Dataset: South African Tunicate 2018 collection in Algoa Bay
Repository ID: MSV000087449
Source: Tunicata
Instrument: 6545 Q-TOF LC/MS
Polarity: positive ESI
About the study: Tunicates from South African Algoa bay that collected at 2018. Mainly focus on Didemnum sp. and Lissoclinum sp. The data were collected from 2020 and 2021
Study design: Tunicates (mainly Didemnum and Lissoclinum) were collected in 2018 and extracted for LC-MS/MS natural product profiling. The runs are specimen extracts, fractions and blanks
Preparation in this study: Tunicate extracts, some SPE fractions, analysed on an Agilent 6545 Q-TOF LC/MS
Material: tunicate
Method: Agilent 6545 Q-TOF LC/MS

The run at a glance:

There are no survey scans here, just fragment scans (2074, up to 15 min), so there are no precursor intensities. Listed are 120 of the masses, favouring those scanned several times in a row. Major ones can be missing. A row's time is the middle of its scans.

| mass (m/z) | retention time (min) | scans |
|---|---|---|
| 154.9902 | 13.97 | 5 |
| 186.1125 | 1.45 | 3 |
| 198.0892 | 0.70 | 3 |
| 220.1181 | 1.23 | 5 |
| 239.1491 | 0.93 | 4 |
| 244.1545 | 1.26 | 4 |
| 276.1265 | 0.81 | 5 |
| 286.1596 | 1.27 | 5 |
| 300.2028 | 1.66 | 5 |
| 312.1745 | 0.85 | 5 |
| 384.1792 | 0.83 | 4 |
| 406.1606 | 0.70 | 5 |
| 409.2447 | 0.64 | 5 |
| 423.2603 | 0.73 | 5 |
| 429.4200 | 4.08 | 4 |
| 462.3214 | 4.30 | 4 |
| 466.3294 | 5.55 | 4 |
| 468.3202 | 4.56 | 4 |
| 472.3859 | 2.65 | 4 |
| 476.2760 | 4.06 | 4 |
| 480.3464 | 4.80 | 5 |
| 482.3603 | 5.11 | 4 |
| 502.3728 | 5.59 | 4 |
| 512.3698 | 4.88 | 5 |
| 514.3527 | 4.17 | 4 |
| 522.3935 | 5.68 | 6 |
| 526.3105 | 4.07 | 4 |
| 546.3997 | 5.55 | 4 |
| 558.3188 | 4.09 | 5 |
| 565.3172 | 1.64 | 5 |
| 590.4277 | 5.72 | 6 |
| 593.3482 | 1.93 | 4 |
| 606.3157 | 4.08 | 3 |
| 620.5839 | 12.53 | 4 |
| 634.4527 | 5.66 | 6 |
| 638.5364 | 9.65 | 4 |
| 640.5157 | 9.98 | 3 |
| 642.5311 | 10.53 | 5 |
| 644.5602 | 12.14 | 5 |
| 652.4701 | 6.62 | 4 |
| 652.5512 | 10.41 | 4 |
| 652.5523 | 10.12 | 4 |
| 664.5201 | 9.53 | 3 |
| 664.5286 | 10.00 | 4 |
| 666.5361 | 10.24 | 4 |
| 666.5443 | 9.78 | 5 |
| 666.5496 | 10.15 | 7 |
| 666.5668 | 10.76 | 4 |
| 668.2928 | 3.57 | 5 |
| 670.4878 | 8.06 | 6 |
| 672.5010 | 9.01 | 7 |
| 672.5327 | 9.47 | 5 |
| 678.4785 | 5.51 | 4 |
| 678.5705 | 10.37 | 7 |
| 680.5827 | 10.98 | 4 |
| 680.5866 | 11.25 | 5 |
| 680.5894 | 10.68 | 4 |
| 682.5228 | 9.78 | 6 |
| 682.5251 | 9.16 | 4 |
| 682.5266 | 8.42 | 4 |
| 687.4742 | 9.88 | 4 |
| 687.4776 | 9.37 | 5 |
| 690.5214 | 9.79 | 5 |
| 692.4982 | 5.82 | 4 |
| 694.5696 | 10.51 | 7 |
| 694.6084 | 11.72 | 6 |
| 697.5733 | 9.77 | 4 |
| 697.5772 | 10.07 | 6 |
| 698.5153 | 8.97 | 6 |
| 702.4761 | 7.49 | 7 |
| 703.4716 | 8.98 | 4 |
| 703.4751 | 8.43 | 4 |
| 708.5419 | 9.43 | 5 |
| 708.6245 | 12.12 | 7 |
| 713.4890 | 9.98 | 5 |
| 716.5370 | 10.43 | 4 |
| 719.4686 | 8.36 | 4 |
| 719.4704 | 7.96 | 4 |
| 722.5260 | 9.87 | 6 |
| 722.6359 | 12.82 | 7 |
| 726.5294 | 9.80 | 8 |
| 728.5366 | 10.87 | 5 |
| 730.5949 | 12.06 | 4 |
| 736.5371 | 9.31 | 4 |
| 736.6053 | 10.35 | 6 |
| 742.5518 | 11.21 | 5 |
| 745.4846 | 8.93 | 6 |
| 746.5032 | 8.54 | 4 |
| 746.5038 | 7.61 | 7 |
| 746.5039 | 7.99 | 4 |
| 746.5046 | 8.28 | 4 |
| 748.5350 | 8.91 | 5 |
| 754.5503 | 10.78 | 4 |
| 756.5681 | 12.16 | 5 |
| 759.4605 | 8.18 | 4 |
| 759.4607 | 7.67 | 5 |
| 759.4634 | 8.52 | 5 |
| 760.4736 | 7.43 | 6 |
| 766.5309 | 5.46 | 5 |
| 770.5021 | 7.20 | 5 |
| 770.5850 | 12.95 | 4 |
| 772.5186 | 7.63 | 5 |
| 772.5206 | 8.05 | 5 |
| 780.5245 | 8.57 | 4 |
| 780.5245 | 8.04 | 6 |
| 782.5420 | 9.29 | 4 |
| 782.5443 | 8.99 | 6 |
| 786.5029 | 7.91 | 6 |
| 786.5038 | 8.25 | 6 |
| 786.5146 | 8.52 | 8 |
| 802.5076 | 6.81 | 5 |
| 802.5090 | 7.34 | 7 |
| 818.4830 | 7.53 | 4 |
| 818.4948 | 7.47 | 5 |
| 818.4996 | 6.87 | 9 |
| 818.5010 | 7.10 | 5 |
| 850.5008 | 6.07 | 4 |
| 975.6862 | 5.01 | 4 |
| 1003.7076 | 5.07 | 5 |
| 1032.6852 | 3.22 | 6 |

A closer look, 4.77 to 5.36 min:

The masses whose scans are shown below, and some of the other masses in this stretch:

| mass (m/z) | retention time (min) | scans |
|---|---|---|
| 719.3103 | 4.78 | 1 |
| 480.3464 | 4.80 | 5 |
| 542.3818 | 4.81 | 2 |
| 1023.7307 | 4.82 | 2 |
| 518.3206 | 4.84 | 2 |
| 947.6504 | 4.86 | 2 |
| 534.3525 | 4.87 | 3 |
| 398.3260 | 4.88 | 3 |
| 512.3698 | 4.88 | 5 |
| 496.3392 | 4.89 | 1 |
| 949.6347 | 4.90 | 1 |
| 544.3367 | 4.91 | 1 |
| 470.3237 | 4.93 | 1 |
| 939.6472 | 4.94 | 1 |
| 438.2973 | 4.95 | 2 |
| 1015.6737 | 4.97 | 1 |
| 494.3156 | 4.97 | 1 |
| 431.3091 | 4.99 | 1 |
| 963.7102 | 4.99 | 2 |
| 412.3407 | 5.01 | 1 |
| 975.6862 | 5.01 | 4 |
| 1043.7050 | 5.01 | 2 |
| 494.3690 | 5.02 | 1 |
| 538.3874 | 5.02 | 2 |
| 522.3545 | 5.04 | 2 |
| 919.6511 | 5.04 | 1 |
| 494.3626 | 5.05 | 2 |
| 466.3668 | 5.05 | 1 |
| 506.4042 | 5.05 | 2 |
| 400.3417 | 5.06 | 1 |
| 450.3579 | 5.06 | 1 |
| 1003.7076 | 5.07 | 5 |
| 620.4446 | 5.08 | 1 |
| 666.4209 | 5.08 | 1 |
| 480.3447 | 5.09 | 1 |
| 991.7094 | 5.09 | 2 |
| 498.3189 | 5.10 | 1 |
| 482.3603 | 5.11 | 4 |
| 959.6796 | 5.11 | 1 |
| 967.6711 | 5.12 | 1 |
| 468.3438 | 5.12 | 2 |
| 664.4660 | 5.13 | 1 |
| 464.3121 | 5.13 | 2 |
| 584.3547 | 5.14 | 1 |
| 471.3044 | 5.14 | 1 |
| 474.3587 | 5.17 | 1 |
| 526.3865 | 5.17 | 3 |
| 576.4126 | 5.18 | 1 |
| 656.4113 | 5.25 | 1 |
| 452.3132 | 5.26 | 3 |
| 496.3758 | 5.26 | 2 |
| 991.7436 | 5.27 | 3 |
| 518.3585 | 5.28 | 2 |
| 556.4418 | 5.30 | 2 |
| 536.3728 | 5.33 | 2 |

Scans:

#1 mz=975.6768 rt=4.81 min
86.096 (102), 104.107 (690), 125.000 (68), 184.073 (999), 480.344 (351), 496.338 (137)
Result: Small ions: 104.107 C5H14NO+, 86.096 C5H12N+.

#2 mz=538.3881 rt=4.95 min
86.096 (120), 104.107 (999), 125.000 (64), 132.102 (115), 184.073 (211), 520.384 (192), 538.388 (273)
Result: C27H57NO7P+; most likely C27H56NO7P as [M+H]+. No structure assigned. (p = 0.91).
Peak assignments: 538.388: C27H57NO7P+ precursor; 132.102: C6H14NO2+; 125.000: C2H6O4P+; 104.107: C5H14NO+; 86.096: C5H12N+

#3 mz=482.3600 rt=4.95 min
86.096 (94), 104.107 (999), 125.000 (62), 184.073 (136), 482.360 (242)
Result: Likely the lipid LPC O-16:0 (C24H52NO6P, [M+H]+). (p = 0.84).
Peak assignments: 482.360: C24H53NO6P+ precursor; 125.000: C2H6O4P+; 104.107: C5H14NO+; 86.096: C5H12N+

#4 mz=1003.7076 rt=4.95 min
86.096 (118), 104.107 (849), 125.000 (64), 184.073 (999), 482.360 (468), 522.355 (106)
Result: Small ions: 104.107 C5H14NO+, 86.096 C5H12N+.

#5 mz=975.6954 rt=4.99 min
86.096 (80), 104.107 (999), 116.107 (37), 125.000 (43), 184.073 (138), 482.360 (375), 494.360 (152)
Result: Small ions: 104.107 C5H14NO+, 86.096 C5H12N+.

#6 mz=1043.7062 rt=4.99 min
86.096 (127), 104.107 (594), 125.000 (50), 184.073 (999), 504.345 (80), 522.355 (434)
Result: Ion formula C52H105N2O14P2+; adduct and structure open. (p = 0.99).
Peak assignments: 125.000: C2H6O4P+; 104.107: C5H14NO+; 86.096: C5H12N+

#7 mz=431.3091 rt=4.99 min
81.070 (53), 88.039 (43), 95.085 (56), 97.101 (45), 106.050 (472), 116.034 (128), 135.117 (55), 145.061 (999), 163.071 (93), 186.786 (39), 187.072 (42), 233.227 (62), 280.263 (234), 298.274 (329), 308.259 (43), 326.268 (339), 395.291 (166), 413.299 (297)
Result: C22H43N2O6+; most likely C22H42N2O6 as [M+H]+. No structure assigned. (p = 0.98). Class: Carboxylic acids and derivatives.
Peak assignments: 413.299: C22H41N2O5+; 395.291: C22H39N2O4+; 326.268: C19H36NO3+; 308.259: C19H34NO2+; 298.274: C18H36NO2+; 280.263: C18H34NO+; 233.227: C17H29+; 187.072: C7H11N2O4+; 163.071: C5H11N2O4+; 145.061: C5H9N2O3+; 135.117: C10H15+; 116.034: C4H6NO3+; 106.050: C3H8NO3+; 97.101: C7H13+; 95.085: C7H11+; 88.039: C3H6NO2+; 81.070: C6H9+

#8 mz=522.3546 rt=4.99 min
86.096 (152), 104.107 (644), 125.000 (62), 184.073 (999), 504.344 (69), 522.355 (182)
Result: Fragments are those of a lysophosphatidylcholine. Mass fits LPC 18:1, C26H52NO7P, as [M+H]+.
Peak assignments: 522.355: C26H53NO7P+ precursor; 504.344: C26H51NO6P+; 125.000: C2H6O4P+; 104.107: C5H14NO+; 86.096: C5H12N+

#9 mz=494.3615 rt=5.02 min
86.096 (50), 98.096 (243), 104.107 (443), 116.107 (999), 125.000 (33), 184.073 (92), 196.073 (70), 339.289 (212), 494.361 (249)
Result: C25H53NO6P+; most likely C25H52NO6P as [M+H]+. No structure assigned. (p = 0.79).
Structure candidates for C25H52NO6P [M+H]+, most likely first: 6% CCCCCCCCCCCCCCCCOCC(O)COP(=O)([O-])OC1CC[N+](C)(C)C1 (in silico); 94% other
Peak assignments: 494.361: C25H53NO6P+ precursor; 339.289: C21H39O3+; 196.073: C6H15NO4P+; 116.107: C6H14NO+; 104.107: C5H14NO+; 98.096: C6H12N+; 86.096: C5H12N+

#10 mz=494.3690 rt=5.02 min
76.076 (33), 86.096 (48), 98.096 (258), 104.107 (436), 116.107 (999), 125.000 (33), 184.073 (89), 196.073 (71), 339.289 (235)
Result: Small ions: 104.107 C5H14NO+, 98.096 C6H12N+.

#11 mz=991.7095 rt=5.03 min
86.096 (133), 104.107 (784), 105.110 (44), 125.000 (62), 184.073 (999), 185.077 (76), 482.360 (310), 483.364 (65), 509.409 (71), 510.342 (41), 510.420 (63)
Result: Small ions: 104.107 C5H14NO+, 86.096 C5H12N+.

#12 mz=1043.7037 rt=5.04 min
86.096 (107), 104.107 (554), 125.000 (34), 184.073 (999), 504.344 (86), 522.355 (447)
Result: Comes out with scan 8, and together they fit one molecule, C26H52NO7P, as [M+H]+ there and [2M+H]+ here. The ion is then C52H105N2O14P2+.
Peak assignments: 104.107: C5H14NO+; 86.096: C5H12N+

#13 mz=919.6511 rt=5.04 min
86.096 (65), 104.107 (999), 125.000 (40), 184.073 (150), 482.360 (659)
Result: Small ions: 104.107 C5H14NO+, 86.096 C5H12N+.

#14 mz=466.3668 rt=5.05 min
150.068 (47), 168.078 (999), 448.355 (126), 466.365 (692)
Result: Tentative composition C24H53NO5P+. (p = 0.73).
Peak assignments: 466.365: C24H53NO5P+ precursor; 448.355: C24H51NO4P+; 168.078: C5H15NO3P+

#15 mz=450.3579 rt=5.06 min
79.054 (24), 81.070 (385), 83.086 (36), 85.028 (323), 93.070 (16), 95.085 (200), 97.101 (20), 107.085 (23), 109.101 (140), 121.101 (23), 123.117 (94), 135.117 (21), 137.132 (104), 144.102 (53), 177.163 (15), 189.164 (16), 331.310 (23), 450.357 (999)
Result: Level 3: CAR 20:3 | C27H47NO4 | [M+H]+.
Peak assignments: 450.357: C27H48NO4+ precursor; 189.164: C14H21+; 144.102: C7H14NO2+; 137.132: C10H17+; 135.117: C10H15+; 123.117: C9H15+; 121.101: C9H13+; 109.101: C8H13+; 107.085: C8H11+; 97.101: C7H13+; 95.085: C7H11+; 93.070: C7H9+; 85.028: C4H5O2+; 83.086: C6H11+; 81.070: C6H9+; 79.054: C6H7+

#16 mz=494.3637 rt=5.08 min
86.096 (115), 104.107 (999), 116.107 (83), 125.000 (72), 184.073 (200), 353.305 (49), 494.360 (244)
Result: [M+H]+ of LPC O-17:1, C25H52NO6P. (p = 0.91).
Peak assignments: 494.360: C25H53NO6P+ precursor; 353.305: C22H41O3+; 125.000: C2H6O4P+; 116.107: C6H14NO+; 104.107: C5H14NO+; 86.096: C5H12N+

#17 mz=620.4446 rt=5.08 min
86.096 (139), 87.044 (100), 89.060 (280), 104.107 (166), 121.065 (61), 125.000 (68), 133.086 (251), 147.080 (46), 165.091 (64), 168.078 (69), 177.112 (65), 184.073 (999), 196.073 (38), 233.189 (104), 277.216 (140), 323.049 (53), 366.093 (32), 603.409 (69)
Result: Small ions: 104.107 C5H14NO+, 89.060 C4H9O2+, 87.044 C4H7O2+, 86.096 C5H12N+.

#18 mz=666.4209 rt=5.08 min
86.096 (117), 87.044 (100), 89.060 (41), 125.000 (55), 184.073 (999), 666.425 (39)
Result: Small ions: 87.044 C4H7O2+, 86.096 C5H12N+.

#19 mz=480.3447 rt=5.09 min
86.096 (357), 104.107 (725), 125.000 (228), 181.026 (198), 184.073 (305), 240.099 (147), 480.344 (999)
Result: Ion formula C24H51NO6P+; adduct and structure open. (p = 1.00).
Peak assignments: 480.344: C24H51NO6P+ precursor; 240.099: C8H19NO5P+; 181.026: C5H10O5P+; 125.000: C2H6O4P+; 104.107: C5H14NO+; 86.096: C5H12N+

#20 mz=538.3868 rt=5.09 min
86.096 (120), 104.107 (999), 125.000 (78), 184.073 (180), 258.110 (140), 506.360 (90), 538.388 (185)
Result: Likely the lipid LPC 19:0 (C27H56NO7P, [M+H]+). (p = 0.76).
Peak assignments: 538.388: C27H57NO7P+ precursor; 506.360: C26H53NO6P+; 258.110: C8H21NO6P+; 125.000: C2H6O4P+; 104.107: C5H14NO+; 86.096: C5H12N+

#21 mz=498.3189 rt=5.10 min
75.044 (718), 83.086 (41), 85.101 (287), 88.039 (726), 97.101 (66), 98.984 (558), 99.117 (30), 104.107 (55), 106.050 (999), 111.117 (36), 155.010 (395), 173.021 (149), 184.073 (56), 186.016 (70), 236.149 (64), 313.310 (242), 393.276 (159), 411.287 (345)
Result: Tentatively the lipid LPS O-17:0 (C23H48NO8P, [M+H]+). (p = 0.81).
Peak assignments: 411.287: C20H44O6P+; 393.276: C20H42O5P+; 313.310: C20H41O2+; 236.149: C10H22NO5+; 186.016: C3H9NO6P+; 173.021: C3H10O6P+; 155.010: C3H8O5P+; 106.050: C3H8NO3+; 104.107: C5H14NO+; 98.984: H4O4P+; 97.101: C7H13+; 88.039: C3H6NO2+; 85.101: C6H13+; 83.086: C6H11+; 75.044: C3H7O2+

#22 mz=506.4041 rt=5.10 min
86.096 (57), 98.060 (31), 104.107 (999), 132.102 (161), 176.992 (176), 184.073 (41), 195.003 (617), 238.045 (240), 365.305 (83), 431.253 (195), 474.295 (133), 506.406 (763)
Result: Small ions: 104.107 C5H14NO+, 86.096 C5H12N+.

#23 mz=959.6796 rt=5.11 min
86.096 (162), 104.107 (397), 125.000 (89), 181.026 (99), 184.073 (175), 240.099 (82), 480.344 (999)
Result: Tentative composition C48H101N2O12P2+. (p = 0.69).
Peak assignments: 240.099: C8H19NO5P+; 181.026: C5H10O5P+; 125.000: C2H6O4P+; 104.107: C5H14NO+; 86.096: C5H12N+

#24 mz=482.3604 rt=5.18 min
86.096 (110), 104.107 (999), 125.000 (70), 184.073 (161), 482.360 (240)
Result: Likely the lipid LPC O-16:0 (C24H52NO6P, [M+H]+). (p = 0.84).
Peak assignments: 482.360: C24H53NO6P+ precursor; 125.000: C2H6O4P+; 104.107: C5H14NO+; 86.096: C5H12N+

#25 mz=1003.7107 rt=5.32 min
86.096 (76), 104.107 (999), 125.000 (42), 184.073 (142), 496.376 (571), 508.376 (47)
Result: Small ions: 104.107 C5H14NO+, 86.096 C5H12N+.

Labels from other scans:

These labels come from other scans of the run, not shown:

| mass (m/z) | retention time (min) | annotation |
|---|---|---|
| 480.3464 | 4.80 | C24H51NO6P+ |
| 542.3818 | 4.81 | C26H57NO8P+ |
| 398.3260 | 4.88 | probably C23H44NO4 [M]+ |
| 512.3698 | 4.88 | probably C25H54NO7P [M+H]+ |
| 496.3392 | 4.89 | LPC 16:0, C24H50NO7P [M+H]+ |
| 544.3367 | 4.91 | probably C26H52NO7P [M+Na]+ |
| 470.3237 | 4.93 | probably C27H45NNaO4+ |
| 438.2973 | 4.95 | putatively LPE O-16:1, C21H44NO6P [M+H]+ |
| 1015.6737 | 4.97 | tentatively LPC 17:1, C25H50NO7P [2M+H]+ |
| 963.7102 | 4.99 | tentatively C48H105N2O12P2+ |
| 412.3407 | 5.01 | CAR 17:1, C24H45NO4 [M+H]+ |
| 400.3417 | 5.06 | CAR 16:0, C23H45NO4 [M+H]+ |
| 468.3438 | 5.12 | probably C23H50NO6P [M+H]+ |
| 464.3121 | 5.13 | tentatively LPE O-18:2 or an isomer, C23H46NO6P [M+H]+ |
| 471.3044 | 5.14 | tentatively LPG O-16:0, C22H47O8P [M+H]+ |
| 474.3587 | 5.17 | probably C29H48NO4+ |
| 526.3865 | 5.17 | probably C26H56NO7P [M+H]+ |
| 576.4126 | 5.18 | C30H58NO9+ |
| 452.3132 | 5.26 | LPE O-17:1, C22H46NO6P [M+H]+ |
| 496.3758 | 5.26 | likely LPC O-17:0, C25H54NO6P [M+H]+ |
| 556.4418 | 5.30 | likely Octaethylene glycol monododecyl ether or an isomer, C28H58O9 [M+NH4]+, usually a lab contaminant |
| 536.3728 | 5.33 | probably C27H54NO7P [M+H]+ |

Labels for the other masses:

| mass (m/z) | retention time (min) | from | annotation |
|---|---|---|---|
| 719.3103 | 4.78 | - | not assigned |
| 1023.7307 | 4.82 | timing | probably [2M+H]+ of the molecule that gives 512.3698 (C25H54NO7P) |
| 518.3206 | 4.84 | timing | probably [M+Na]+ of the molecule that gives 496.3392 (LPC 16:0) |
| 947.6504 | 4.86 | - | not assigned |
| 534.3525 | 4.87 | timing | probably [M+Na]+ of the molecule that gives 512.3698 (C25H54NO7P) |
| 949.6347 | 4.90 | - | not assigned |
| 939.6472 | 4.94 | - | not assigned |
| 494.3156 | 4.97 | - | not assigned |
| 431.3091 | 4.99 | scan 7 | probably C22H42N2O6 [M+H]+ |
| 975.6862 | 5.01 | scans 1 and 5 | not assigned |
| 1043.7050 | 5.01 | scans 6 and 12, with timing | probably [2M+H]+ of the molecule that gives 522.3545 (LPC 18:1) |
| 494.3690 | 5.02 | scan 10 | not assigned |
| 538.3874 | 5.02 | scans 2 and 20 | likely LPC 19:0, C27H56NO7P [M+H]+ |
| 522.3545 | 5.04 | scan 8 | LPC 18:1, C26H52NO7P [M+H]+ |
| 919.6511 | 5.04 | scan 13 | not assigned |
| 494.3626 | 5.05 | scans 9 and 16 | LPC O-17:1, C25H52NO6P [M+H]+ |
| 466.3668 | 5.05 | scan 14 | tentatively C24H53NO5P+ |
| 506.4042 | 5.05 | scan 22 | not assigned |
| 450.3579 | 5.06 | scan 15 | CAR 20:3, C27H47NO4 [M+H]+ |
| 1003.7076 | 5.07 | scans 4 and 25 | not assigned |
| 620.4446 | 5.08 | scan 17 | not assigned |
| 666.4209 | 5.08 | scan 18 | not assigned |
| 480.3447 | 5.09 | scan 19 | C24H51NO6P+ |
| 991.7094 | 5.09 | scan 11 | not assigned |
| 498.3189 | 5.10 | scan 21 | tentatively LPS O-17:0, C23H48NO8P [M+H]+ |
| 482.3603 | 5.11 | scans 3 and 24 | likely LPC O-16:0, C24H52NO6P [M+H]+ |
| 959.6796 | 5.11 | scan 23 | tentatively C48H101N2O12P2+ |
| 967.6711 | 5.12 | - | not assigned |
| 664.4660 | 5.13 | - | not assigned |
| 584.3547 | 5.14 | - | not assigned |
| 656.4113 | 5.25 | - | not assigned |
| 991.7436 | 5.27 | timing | probably [2M+H]+ of the molecule that gives 496.3758 (likely LPC O-17:0) |
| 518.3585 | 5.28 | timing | probably [M+Na]+ of the molecule that gives 496.3758 (likely LPC O-17:0) |

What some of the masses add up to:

- At 4.88 min, 3 masses probably come from one molecule, C25H54NO7P: 512.3698 [M+H]+, 534.3525 [M+Na]+ and 1023.7307 [2M+H]+.
- At 4.89 min, 2 masses probably come from one molecule, LPC 16:0 (C24H50NO7P): 496.3392 [M+H]+ and 518.3206 [M+Na]+.
- At 5.04 min, 2 masses probably come from one molecule, LPC 18:1 (C26H52NO7P): 522.3545 [M+H]+ and 1043.7050 [2M+H]+.
- At 5.26 min, 3 masses probably come from one molecule, likely LPC O-17:0 (C25H54NO6P): 496.3758 [M+H]+, 518.3585 [M+Na]+ and 991.7436 [2M+H]+.